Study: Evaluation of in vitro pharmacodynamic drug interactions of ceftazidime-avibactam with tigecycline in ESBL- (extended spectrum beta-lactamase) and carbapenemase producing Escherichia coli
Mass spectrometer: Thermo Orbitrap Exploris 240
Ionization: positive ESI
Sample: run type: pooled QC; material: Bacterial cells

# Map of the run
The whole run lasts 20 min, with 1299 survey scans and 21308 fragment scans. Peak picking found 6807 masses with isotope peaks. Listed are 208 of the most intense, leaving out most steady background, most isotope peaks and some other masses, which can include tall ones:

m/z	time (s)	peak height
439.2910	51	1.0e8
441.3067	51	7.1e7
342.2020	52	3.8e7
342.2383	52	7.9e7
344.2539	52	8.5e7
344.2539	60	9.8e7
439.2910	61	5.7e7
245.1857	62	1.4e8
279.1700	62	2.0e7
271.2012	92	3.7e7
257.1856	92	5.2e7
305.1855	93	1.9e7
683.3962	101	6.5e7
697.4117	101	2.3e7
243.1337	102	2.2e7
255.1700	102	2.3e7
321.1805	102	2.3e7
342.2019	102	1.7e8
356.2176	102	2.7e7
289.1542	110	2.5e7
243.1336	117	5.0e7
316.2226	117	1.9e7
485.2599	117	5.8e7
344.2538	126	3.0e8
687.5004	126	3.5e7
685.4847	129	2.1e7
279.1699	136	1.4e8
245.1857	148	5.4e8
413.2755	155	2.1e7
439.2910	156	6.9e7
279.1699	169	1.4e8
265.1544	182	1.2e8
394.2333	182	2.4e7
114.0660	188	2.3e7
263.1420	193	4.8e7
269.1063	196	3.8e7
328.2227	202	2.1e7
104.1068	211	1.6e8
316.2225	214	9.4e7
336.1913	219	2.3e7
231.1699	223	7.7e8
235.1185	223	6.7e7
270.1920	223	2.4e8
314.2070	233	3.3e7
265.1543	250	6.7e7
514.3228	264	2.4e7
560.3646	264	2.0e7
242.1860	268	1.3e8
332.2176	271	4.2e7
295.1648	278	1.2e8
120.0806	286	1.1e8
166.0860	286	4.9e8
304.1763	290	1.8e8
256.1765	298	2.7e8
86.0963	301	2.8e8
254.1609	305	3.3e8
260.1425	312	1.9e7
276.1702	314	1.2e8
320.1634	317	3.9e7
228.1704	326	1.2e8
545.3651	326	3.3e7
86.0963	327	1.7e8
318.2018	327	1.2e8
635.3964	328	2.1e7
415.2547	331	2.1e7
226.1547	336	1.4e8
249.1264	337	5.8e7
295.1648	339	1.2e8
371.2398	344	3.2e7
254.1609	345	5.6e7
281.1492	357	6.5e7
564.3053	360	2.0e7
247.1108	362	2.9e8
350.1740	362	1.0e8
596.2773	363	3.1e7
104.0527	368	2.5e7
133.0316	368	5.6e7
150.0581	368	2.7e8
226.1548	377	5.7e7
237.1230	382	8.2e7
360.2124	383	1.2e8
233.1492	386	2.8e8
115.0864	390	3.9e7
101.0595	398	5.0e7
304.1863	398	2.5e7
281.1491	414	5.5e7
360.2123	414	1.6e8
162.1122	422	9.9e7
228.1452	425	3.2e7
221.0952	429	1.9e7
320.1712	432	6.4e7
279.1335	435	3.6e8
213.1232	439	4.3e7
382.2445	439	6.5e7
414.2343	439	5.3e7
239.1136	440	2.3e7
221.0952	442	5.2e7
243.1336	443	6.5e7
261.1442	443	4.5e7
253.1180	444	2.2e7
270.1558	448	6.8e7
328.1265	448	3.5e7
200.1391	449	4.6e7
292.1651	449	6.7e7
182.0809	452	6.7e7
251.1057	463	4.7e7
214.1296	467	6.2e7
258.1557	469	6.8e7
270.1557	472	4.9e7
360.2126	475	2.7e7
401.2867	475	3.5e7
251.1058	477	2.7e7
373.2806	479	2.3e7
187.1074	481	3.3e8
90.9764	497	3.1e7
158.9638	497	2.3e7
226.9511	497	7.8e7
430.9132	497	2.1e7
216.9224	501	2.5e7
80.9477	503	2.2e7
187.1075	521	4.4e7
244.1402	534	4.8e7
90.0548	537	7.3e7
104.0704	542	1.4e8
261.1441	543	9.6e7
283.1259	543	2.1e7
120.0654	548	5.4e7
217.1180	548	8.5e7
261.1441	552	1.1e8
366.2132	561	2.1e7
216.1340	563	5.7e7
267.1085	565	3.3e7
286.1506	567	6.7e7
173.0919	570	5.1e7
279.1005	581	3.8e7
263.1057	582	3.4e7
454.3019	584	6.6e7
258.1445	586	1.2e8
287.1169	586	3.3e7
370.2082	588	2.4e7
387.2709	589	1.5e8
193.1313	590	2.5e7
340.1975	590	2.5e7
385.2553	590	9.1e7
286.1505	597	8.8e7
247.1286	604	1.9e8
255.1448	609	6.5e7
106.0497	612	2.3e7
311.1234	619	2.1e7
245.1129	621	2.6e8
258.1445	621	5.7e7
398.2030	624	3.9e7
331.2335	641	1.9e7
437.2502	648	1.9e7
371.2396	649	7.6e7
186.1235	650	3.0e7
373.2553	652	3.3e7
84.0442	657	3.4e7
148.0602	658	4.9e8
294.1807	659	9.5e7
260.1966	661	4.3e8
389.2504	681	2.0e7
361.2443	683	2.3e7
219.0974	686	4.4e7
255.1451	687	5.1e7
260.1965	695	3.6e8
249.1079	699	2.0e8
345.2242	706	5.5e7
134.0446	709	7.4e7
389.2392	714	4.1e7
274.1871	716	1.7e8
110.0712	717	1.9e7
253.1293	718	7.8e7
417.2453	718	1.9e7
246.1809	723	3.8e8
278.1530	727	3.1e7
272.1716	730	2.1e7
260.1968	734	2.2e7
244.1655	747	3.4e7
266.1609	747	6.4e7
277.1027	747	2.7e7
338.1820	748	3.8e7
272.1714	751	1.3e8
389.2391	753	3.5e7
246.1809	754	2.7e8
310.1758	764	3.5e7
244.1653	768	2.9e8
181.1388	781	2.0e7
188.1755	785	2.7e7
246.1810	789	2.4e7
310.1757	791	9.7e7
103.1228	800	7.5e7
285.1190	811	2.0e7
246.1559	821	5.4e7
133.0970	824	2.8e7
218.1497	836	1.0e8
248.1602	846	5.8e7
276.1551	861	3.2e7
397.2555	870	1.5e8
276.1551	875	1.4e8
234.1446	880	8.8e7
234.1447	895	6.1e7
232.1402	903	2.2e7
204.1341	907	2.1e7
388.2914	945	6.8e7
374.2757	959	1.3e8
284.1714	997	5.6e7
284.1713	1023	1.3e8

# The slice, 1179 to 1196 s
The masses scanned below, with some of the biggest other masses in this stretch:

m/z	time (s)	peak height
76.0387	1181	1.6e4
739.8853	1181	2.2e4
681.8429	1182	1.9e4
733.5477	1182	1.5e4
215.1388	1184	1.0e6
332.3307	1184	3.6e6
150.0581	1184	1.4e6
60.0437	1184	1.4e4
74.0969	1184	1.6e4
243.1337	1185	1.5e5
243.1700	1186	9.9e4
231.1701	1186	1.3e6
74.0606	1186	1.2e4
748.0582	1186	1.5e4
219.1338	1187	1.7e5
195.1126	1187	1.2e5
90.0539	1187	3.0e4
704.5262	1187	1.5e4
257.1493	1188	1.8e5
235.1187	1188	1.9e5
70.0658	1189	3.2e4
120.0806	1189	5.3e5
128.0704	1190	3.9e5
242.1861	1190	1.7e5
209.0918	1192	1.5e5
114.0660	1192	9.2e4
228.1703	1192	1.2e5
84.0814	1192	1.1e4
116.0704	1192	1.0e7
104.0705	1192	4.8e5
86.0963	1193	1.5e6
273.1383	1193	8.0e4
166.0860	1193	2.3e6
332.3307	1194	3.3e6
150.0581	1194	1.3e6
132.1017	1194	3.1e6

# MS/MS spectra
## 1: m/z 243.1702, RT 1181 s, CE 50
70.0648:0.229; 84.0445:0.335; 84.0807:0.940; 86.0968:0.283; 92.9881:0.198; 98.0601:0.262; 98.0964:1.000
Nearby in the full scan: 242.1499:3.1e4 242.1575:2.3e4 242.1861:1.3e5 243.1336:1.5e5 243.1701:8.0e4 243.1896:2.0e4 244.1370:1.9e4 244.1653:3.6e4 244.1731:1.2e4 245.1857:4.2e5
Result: The ion is C12H23N2O3+.
Peak formulas, by exact mass: 70.0648 C4H8N+ loss of C8H15NO3 | 84.0445 C4H6NO+ loss of C8H17NO2 | 84.0807 C5H10N+ loss of C7H13NO3 | 86.0968 C5H12N+ loss of C7H11NO3 | 98.0601 C5H8NO+ loss of C7H15NO2 | 98.0964 C6H12N+ loss of C6H11NO3

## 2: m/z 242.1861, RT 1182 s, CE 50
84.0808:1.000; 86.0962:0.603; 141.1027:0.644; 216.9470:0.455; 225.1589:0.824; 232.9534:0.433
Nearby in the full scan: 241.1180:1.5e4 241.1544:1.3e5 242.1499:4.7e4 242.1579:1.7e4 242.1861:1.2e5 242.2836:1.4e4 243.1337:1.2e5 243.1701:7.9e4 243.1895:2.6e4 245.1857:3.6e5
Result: The ion is C12H24N3O2+.
Peak formulas, by exact mass: 84.0808 C5H10N+ loss of C7H14N2O2 | 86.0962 C5H12N+ loss of C7H12N2O2 | 141.1027 C7H13N2O+ loss of C5H11NO | 225.1589 C12H21N2O2+ loss of NH3

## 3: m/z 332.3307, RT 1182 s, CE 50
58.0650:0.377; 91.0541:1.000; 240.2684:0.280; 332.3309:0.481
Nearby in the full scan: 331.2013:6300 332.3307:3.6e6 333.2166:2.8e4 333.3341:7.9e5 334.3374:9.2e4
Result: [M]+ of C23H42N: Benzyl-dimethyl-tetradecylammonium, CCCCCCCCCCCCCC[N+](C)(C)Cc1ccccc1, or an isomer much like it. Likely class: Benzene and substituted derivatives.
Peak formulas, by exact mass: 58.0650 C3H8N+ | 91.0541 C7H7+ | 240.2684 C16H34N+ loss of C7H8 | 332.3309 precursor

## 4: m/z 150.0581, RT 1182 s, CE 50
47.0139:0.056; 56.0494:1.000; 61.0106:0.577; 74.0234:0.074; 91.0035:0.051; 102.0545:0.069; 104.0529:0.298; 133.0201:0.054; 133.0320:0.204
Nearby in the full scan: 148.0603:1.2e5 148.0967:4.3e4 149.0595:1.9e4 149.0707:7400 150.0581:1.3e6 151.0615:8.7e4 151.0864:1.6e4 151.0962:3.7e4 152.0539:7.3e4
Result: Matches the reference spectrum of Methionine. Formula C5H11NO2S, ion [M+H]+, structure CSCCC(N)C(=O)O. (Organic acids and derivatives / Carboxylic acids and derivatives).
Peak formulas, by exact mass: 56.0494 C3H6N+ loss of C2H6O2S | 61.0106 C2H5S+ loss of C3H7NO2 | 102.0545 C4H8NO2+ loss of CH4S | 104.0529 C4H10NS+ loss of CH2O2 | 133.0320 C5H9O2S+ loss of NH3

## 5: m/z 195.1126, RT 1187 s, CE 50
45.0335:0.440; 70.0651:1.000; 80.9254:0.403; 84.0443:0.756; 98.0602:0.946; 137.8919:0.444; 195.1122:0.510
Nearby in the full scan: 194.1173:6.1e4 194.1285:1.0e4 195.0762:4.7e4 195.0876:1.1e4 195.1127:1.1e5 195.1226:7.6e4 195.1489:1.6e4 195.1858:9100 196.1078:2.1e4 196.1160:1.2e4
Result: The ion is C10H15N2O2+.
Peak formulas, by exact mass: 45.0335 C2H5O+ loss of C8H10N2O | 70.0651 C4H8N+ loss of C6H7NO2 | 84.0443 C4H6NO+ loss of C6H9NO | 98.0602 C5H8NO+ loss of C5H7NO | 195.1122 precursor

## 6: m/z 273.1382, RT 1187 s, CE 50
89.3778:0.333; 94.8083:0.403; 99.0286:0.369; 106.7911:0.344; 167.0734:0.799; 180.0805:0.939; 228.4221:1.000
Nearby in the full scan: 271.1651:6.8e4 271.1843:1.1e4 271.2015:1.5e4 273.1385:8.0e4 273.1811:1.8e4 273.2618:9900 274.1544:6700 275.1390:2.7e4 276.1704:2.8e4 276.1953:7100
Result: Best ion formula, uncertain: C19H17N2+. Much of the strong signal is not assigned to this ion.

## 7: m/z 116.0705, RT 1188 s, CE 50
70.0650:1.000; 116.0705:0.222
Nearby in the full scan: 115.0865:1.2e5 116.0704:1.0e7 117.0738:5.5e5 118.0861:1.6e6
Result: Likely Proline, O=C(O)C1CCCN1 (C5H9NO2, [M+H]+). Likely class: Carboxylic acids and derivatives. A better scan would help confirm this.
Peak formulas, by exact mass: 70.0650 C4H8N+ pyrrolinium (proline/pyrrolidine immonium) | 116.0705 precursor
Chance of each structure for C5H9NO2 [M+H]+: Proline, O=C(O)C1CCCN1: 84% | other: 16%

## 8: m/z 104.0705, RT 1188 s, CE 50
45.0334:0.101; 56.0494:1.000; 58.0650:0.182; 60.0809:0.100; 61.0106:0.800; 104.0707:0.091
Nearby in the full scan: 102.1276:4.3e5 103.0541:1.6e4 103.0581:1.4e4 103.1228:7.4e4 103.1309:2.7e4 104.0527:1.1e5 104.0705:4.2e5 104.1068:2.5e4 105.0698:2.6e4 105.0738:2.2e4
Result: C4H10NO2+; most likely C4H9NO2 as [M+H]+. No structure assigned.
Peak formulas, by exact mass: 45.0334 C2H5O+ loss of C2H5NO | 56.0494 C3H6N+ loss of CH4O2 | 58.0650 C3H8N+ loss of CH2O2 | 60.0809 C3H10N+ loss of CO2 | 104.0707 precursor
Chance of each structure for C4H9NO2 [M+H]+: (3-aminooxetan-3-yl)methanol, NC1(CO)COC1: 11% | other: 89%

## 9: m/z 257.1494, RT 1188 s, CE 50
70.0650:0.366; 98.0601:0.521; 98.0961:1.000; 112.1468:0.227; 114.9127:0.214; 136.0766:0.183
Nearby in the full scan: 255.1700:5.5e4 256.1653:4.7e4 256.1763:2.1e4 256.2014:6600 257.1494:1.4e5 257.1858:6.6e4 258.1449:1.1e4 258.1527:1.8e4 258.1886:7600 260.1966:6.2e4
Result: The ion is C12H21N2O4+.
Peak formulas, by exact mass: 70.0650 C4H8N+ loss of C8H13NO4 | 98.0601 C5H8NO+ loss of C7H13NO3 | 98.0961 C6H12N+ loss of C6H9NO4

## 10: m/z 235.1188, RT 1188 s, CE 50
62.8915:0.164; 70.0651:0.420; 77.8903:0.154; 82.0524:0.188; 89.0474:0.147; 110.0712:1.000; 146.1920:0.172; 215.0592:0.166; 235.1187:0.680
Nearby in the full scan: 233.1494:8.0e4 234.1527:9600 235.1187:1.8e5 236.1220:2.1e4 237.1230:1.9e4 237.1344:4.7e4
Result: Best structure, with high confidence: Cyclo(his-pro), O=C1C(Cc2cnc[nH]2)N=C(O)C2CCCN12 (C11H14N4O2, [M+H]+). Likely class: Carboxylic acids and derivatives.
Peak formulas, by exact mass: 70.0651 C4H8N+ pyrrolinium (proline/pyrrolidine immonium) | 110.0712 C5H8N3+ histidine immonium | 235.1187 precursor
Chance of each structure for C11H14N4O2 [M+H]+: Cyclo(his-pro), O=C1C(Cc2cnc[nH]2)N=C(O)C2CCCN12: 93% | other: 7%

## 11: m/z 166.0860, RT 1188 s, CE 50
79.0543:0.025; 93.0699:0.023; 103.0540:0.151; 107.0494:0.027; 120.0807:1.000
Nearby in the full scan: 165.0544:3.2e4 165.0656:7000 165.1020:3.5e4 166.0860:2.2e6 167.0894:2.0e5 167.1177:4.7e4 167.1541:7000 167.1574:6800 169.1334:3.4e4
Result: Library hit: Phenylalanine; C9H11NO2; [M+H]+; NC(Cc1ccccc1)C(=O)O. Belongs to Carboxylic acids and derivatives.
Peak formulas, by exact mass: 79.0543 C6H7+ loss of C3H5NO2 | 93.0699 C7H9+ loss of C2H3NO2 | 103.0540 C8H7+ loss of CH5NO2 | 107.0494 C7H7O+ loss of C2H5NO | 120.0807 C8H10N+ loss of CH2O2

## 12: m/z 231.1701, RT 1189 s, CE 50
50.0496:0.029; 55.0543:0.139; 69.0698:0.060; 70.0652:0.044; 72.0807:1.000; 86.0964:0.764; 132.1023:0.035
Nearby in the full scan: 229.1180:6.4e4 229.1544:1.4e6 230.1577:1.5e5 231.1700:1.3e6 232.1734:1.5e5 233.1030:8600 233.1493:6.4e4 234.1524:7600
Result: Putatively ValylIsoleucine (C11H22N2O3, [M+H]+): CCC(C)C(NC(=O)C(N)C(C)C)C(=O)O Stereochemistry is not determined. (Carboxylic acids and derivatives).
Peak formulas, by exact mass: 55.0543 C4H7+ loss of C7H16N2O3 | 70.0652 C4H8N+ loss of C7H15NO3 | 72.0807 C4H10N+ loss of C7H13NO3 | 86.0964 C5H12N+ loss of C6H11NO3 | 132.1023 C6H14NO2+ loss of C5H9NO

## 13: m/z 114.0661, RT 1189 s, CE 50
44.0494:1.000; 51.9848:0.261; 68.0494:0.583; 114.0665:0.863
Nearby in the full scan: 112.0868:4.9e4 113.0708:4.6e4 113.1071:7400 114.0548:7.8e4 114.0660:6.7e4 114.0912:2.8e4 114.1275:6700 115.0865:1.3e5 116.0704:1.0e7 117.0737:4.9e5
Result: C4H8N3O+; most likely C4H7N3O as [M+H]+. No structure assigned.
Peak formulas, by exact mass: 44.0494 C2H6N+ loss of C2H2N2O | 114.0665 precursor
Chance of each structure for C4H7N3O [M+H]+: Creatinine, CN1CC(=O)NC1=N: 34% | other: 66%

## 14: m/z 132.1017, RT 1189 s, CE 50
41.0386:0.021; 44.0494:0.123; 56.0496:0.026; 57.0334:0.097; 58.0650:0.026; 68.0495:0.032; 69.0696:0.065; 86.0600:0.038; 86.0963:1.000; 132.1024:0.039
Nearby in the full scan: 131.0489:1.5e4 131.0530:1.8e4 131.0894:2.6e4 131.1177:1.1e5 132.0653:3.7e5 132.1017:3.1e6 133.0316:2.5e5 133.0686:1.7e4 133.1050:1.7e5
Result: C6H13NO2, [M+H]+: Leucine or an isomer (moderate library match). CC(C)CC(N)C(=O)O The spectrum does not separate it from Norleucine (CCCCC(N)C(=O)O). Belongs to Carboxylic acids and derivatives.
Peak formulas, by exact mass: 41.0386 C3H5+ loss of C3H9NO2 | 44.0494 C2H6N+ loss of C4H8O2 | 69.0696 C5H9+ loss of CH5NO2 | 86.0963 C5H12N+ loss of CH2O2 | 132.1024 precursor

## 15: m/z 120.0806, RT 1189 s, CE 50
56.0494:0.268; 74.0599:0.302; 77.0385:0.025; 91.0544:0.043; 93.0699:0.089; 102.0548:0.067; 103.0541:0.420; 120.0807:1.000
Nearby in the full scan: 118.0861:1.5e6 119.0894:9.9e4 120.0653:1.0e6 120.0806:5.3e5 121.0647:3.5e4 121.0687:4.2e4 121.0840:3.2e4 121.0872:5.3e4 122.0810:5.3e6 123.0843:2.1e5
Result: The ion is C8H10N+. Possibly formed in the source.
Peak formulas, by exact mass: 56.0494 C3H6N+ loss of C5H4 | 77.0385 C6H5+ loss of C2H5N | 91.0544 C7H7+ loss of CH3N | 93.0699 C7H9+ loss of HCN | 103.0541 C8H7+ loss of NH3 | 120.0807 precursor

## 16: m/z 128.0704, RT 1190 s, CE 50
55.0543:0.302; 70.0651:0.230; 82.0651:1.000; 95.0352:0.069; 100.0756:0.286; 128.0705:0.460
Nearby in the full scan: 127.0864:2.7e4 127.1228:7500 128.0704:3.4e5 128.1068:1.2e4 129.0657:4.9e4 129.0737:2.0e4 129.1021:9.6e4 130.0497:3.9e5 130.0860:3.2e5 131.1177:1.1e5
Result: The ion is C6H10NO2+.
Peak formulas, by exact mass: 55.0543 C4H7+ loss of C2H3NO2 | 70.0651 C4H8N+ loss of C2H2O2 | 82.0651 C5H8N+ loss of CH2O2 | 100.0756 C5H10NO+ loss of CO | 128.0705 precursor
Chance of each structure: O=C(O)C1=NCCCC1 as [M+H]+: 31% | Isoguvacine, O=C(O)C1=CCNCC1 as [M+H]+: 7% | O=C(O)C1CCC(O)CN1 as [M+H-H2O]+: 4% | 4-Methylene-proline, C=C1CNC(C(=O)O)C1 as [M+H]+: 4% | other: 54%

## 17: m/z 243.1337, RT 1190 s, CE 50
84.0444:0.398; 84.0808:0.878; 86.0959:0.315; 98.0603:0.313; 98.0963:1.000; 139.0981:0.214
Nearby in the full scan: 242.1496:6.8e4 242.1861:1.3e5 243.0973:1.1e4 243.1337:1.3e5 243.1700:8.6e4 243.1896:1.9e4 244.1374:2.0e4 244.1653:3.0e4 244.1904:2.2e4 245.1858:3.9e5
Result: The ion is C11H19N2O4+.
Peak formulas, by exact mass: 84.0444 C4H6NO+ loss of C7H13NO3 | 84.0808 C5H10N+ loss of C6H9NO4 | 86.0959 C5H12N+ loss of C6H7NO4 | 98.0603 C5H8NO+ loss of C6H11NO3 | 98.0963 C6H12N+ loss of C5H7NO4

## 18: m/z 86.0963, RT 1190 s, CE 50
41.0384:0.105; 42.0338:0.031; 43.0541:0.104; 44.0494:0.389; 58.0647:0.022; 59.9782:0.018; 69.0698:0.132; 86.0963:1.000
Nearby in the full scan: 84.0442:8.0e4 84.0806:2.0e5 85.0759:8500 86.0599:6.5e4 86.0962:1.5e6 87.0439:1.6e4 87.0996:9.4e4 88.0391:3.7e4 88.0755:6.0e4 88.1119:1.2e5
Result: The ion is C5H12N+.
Peak formulas, by exact mass: 41.0384 C3H5+ loss of C2H7N | 42.0338 C2H4N+ loss of C3H8 | 43.0541 C3H7+ loss of C2H5N | 44.0494 C2H6N+ loss of C3H6 | 58.0647 C3H8N+ loss of C2H4 | 69.0698 C5H9+ loss of NH3 | 86.0963 precursor

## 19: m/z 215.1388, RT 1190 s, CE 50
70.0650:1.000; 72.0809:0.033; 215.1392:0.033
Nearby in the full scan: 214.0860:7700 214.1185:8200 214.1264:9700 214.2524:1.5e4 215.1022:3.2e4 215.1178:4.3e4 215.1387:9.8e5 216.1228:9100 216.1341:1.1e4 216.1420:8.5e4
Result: C10H19N2O3+; most likely C10H18N2O3 as [M+H]+. No structure assigned. Likely class: Carboxylic acids and derivatives.
Peak formulas, by exact mass: 70.0650 C4H8N+ loss of C6H11NO3 | 215.1392 precursor
Chance of each structure for C10H18N2O3 [M+H]+: H-Pro-Val-OH, CC(C)C(NC(=O)C1CCCN1)C(=O)O: 41% | other: 59%

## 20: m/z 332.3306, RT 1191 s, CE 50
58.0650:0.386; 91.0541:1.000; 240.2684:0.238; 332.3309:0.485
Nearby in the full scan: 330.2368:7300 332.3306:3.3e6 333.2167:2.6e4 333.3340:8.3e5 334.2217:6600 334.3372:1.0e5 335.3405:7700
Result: [M]+ of C23H42N: Benzyl-dimethyl-tetradecylammonium, CCCCCCCCCCCCCC[N+](C)(C)Cc1ccccc1, or an isomer much like it. Likely class: Benzene and substituted derivatives.
Peak formulas, by exact mass: 58.0650 C3H8N+ | 91.0541 C7H7+ | 240.2684 C16H34N+ loss of C7H8 | 332.3309 precursor

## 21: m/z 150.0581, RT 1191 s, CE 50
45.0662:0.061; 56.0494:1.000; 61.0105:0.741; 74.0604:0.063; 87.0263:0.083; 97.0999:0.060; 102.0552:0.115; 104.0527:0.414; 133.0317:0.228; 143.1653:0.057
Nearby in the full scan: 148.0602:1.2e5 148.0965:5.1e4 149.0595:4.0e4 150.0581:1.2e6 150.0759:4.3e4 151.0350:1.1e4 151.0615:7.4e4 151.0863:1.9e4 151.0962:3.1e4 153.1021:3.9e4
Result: Methionine, C5H11NO2S, [M+H]+, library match (level 2). SMILES CSCCC(N)C(=O)O. Class: Organic acids and derivatives > Carboxylic acids and derivatives.
Peak formulas, by exact mass: 56.0494 C3H6N+ loss of C2H6O2S | 61.0105 C2H5S+ loss of C3H7NO2 | 74.0604 C3H8NO+ loss of C2H4OS | 87.0263 C4H7S+ loss of CH5NO2 | 102.0552 C4H8NO2+ loss of CH4S | 104.0527 C4H10NS+ loss of CH2O2 | 133.0317 C5H9O2S+ loss of NH3

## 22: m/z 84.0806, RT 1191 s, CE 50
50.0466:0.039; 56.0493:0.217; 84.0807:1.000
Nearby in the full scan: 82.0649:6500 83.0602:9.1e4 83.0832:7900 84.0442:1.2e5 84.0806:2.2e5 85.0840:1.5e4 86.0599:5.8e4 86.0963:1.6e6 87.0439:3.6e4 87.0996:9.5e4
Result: The ion is C5H10N+.
Peak formulas, by exact mass: 56.0493 C3H6N+ loss of C2H4 | 84.0807 precursor

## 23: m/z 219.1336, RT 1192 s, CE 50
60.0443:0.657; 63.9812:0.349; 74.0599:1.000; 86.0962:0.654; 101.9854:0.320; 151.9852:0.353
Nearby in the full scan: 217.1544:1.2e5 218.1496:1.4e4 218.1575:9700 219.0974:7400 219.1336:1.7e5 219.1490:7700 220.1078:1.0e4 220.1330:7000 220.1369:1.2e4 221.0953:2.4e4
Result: C9H19N2O4+; most likely C9H18N2O4 as [M+H]+. No structure assigned. Likely class: Carboxylic acids and derivatives.
Peak formulas, by exact mass: 60.0443 C2H6NO+ loss of C7H13NO3 | 74.0599 C3H8NO+ loss of C6H11NO3 | 86.0962 C5H12N+ loss of C4H7NO4

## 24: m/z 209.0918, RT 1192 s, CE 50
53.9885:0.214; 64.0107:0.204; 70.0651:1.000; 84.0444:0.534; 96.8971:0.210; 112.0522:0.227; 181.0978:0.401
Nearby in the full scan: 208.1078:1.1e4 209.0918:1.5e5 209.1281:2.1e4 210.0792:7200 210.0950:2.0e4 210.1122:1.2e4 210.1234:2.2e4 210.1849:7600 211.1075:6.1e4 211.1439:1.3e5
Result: The ion is C10H13N2O3+. Likely class: Carboxylic acids and derivatives.
Peak formulas, by exact mass: 70.0651 C4H8N+ loss of C6H5NO3 | 84.0444 C4H6NO+ loss of C6H7NO2 | 181.0978 C9H13N2O2+ loss of CO
Chance of each structure: 1,7-diazatricyclo[7.3.0.03,7]dodecane-2,6,8-trione, O=C1C2CCC(=O)N2C(=O)C2CCCN12 as [M+H]+: 21% | Cyclo(Pro-Glu), O=C(O)CCC1NC(=O)C2CCCN2C1=O as [M+H-H2O]+: 10% | PyroGlu-Pro, O=C1CCC(C(=O)N2CCCC2C(=O)O)N1 as [M+H-H2O]+: 6% | other: 63%

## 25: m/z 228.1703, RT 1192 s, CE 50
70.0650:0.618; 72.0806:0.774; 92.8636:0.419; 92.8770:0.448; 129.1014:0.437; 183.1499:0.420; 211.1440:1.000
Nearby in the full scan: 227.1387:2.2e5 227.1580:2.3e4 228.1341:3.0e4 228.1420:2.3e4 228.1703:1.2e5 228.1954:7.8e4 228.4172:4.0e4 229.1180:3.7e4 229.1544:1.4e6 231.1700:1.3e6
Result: The ion is C11H22N3O2+.
Peak formulas, by exact mass: 70.0650 C4H8N+ loss of C7H14N2O2 | 72.0806 C4H10N+ loss of C7H12N2O2 | 129.1014 C6H13N2O+ loss of C5H9NO | 183.1499 C10H19N2O+ loss of CH3NO | 211.1440 C11H19N2O2+ loss of NH3

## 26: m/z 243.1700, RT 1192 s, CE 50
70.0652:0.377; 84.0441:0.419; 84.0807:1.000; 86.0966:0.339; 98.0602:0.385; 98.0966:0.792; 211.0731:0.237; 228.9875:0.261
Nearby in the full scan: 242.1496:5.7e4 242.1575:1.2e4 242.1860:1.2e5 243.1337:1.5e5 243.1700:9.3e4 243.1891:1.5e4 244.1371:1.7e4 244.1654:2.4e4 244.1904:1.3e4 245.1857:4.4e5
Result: The ion is C12H23N2O3+.
Peak formulas, by exact mass: 70.0652 C4H8N+ loss of C8H15NO3 | 84.0441 C4H6NO+ loss of C8H17NO2 | 84.0807 C5H10N+ loss of C7H13NO3 | 86.0966 C5H12N+ loss of C7H11NO3 | 98.0602 C5H8NO+ loss of C7H15NO2 | 98.0966 C6H12N+ loss of C6H11NO3

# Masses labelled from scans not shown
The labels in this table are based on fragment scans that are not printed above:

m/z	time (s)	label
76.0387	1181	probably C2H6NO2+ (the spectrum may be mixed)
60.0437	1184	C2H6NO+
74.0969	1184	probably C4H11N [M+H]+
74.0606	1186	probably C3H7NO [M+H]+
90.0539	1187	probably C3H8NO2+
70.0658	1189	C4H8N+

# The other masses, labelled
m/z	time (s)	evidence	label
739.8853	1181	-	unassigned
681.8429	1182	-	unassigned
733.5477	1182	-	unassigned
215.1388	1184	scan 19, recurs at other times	probably C10H18N2O3 [M+H]+ (perhaps background, or a peak's tail)
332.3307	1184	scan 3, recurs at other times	Benzyl-dimethyl-tetradecylammonium or an isomer, C23H42N [M]+, usually a lab contaminant (perhaps background, or a peak's tail)
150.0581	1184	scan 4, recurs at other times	putatively Methionine, C5H11NO2S [M+H]+ (perhaps background, or a peak's tail)
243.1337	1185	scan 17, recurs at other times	C11H19N2O4+ (perhaps background, or a peak's tail)
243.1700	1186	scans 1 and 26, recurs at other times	C12H23N2O3+ (perhaps background, or a peak's tail)
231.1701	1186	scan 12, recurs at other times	putatively ValylIsoleucine or an isomer, C11H22N2O3 [M+H]+ (perhaps background, or a peak's tail)
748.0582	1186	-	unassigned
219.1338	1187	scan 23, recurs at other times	probably C9H18N2O4 [M+H]+ (perhaps background, or a peak's tail)
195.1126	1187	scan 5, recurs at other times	C10H15N2O2+ (perhaps background, or a peak's tail)
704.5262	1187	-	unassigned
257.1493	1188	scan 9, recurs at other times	C12H21N2O4+ (perhaps background, or a peak's tail)
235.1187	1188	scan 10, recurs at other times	Cyclo(his-pro), C11H14N4O2 [M+H]+ (perhaps background, or a peak's tail)
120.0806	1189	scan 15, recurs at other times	C8H10N+ (perhaps background, or a peak's tail)
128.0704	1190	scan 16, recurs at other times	C6H10NO2+ (perhaps background, or a peak's tail)
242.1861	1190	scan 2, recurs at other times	C12H24N3O2+ (perhaps background, or a peak's tail)
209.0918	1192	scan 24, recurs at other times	C10H13N2O3+ (perhaps background, or a peak's tail)
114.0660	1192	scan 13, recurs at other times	probably C4H7N3O [M+H]+ (perhaps background, or a peak's tail)
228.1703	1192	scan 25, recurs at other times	C11H22N3O2+ (perhaps background, or a peak's tail)
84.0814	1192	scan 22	C5H10N+
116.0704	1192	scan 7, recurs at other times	likely Proline, C5H9NO2 [M+H]+ (perhaps background, or a peak's tail)
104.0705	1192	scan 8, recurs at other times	probably C4H9NO2 [M+H]+ (perhaps background, or a peak's tail)
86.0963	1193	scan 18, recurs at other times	C5H12N+ (perhaps background, or a peak's tail)
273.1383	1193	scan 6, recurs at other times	tentatively C19H17N2+ (the spectrum may be mixed) (perhaps background, or a peak's tail)
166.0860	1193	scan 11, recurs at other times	putatively Phenylalanine, C9H11NO2 [M+H]+ (perhaps background, or a peak's tail)
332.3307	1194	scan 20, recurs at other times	Benzyl-dimethyl-tetradecylammonium or an isomer, C23H42N [M]+, usually a lab contaminant (perhaps background, or a peak's tail)
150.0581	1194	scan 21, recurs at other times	putatively Methionine, C5H11NO2S [M+H]+ (perhaps background, or a peak's tail)
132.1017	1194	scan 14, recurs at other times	tentatively Leucine or an isomer, C6H13NO2 [M+H]+ (perhaps background, or a peak's tail)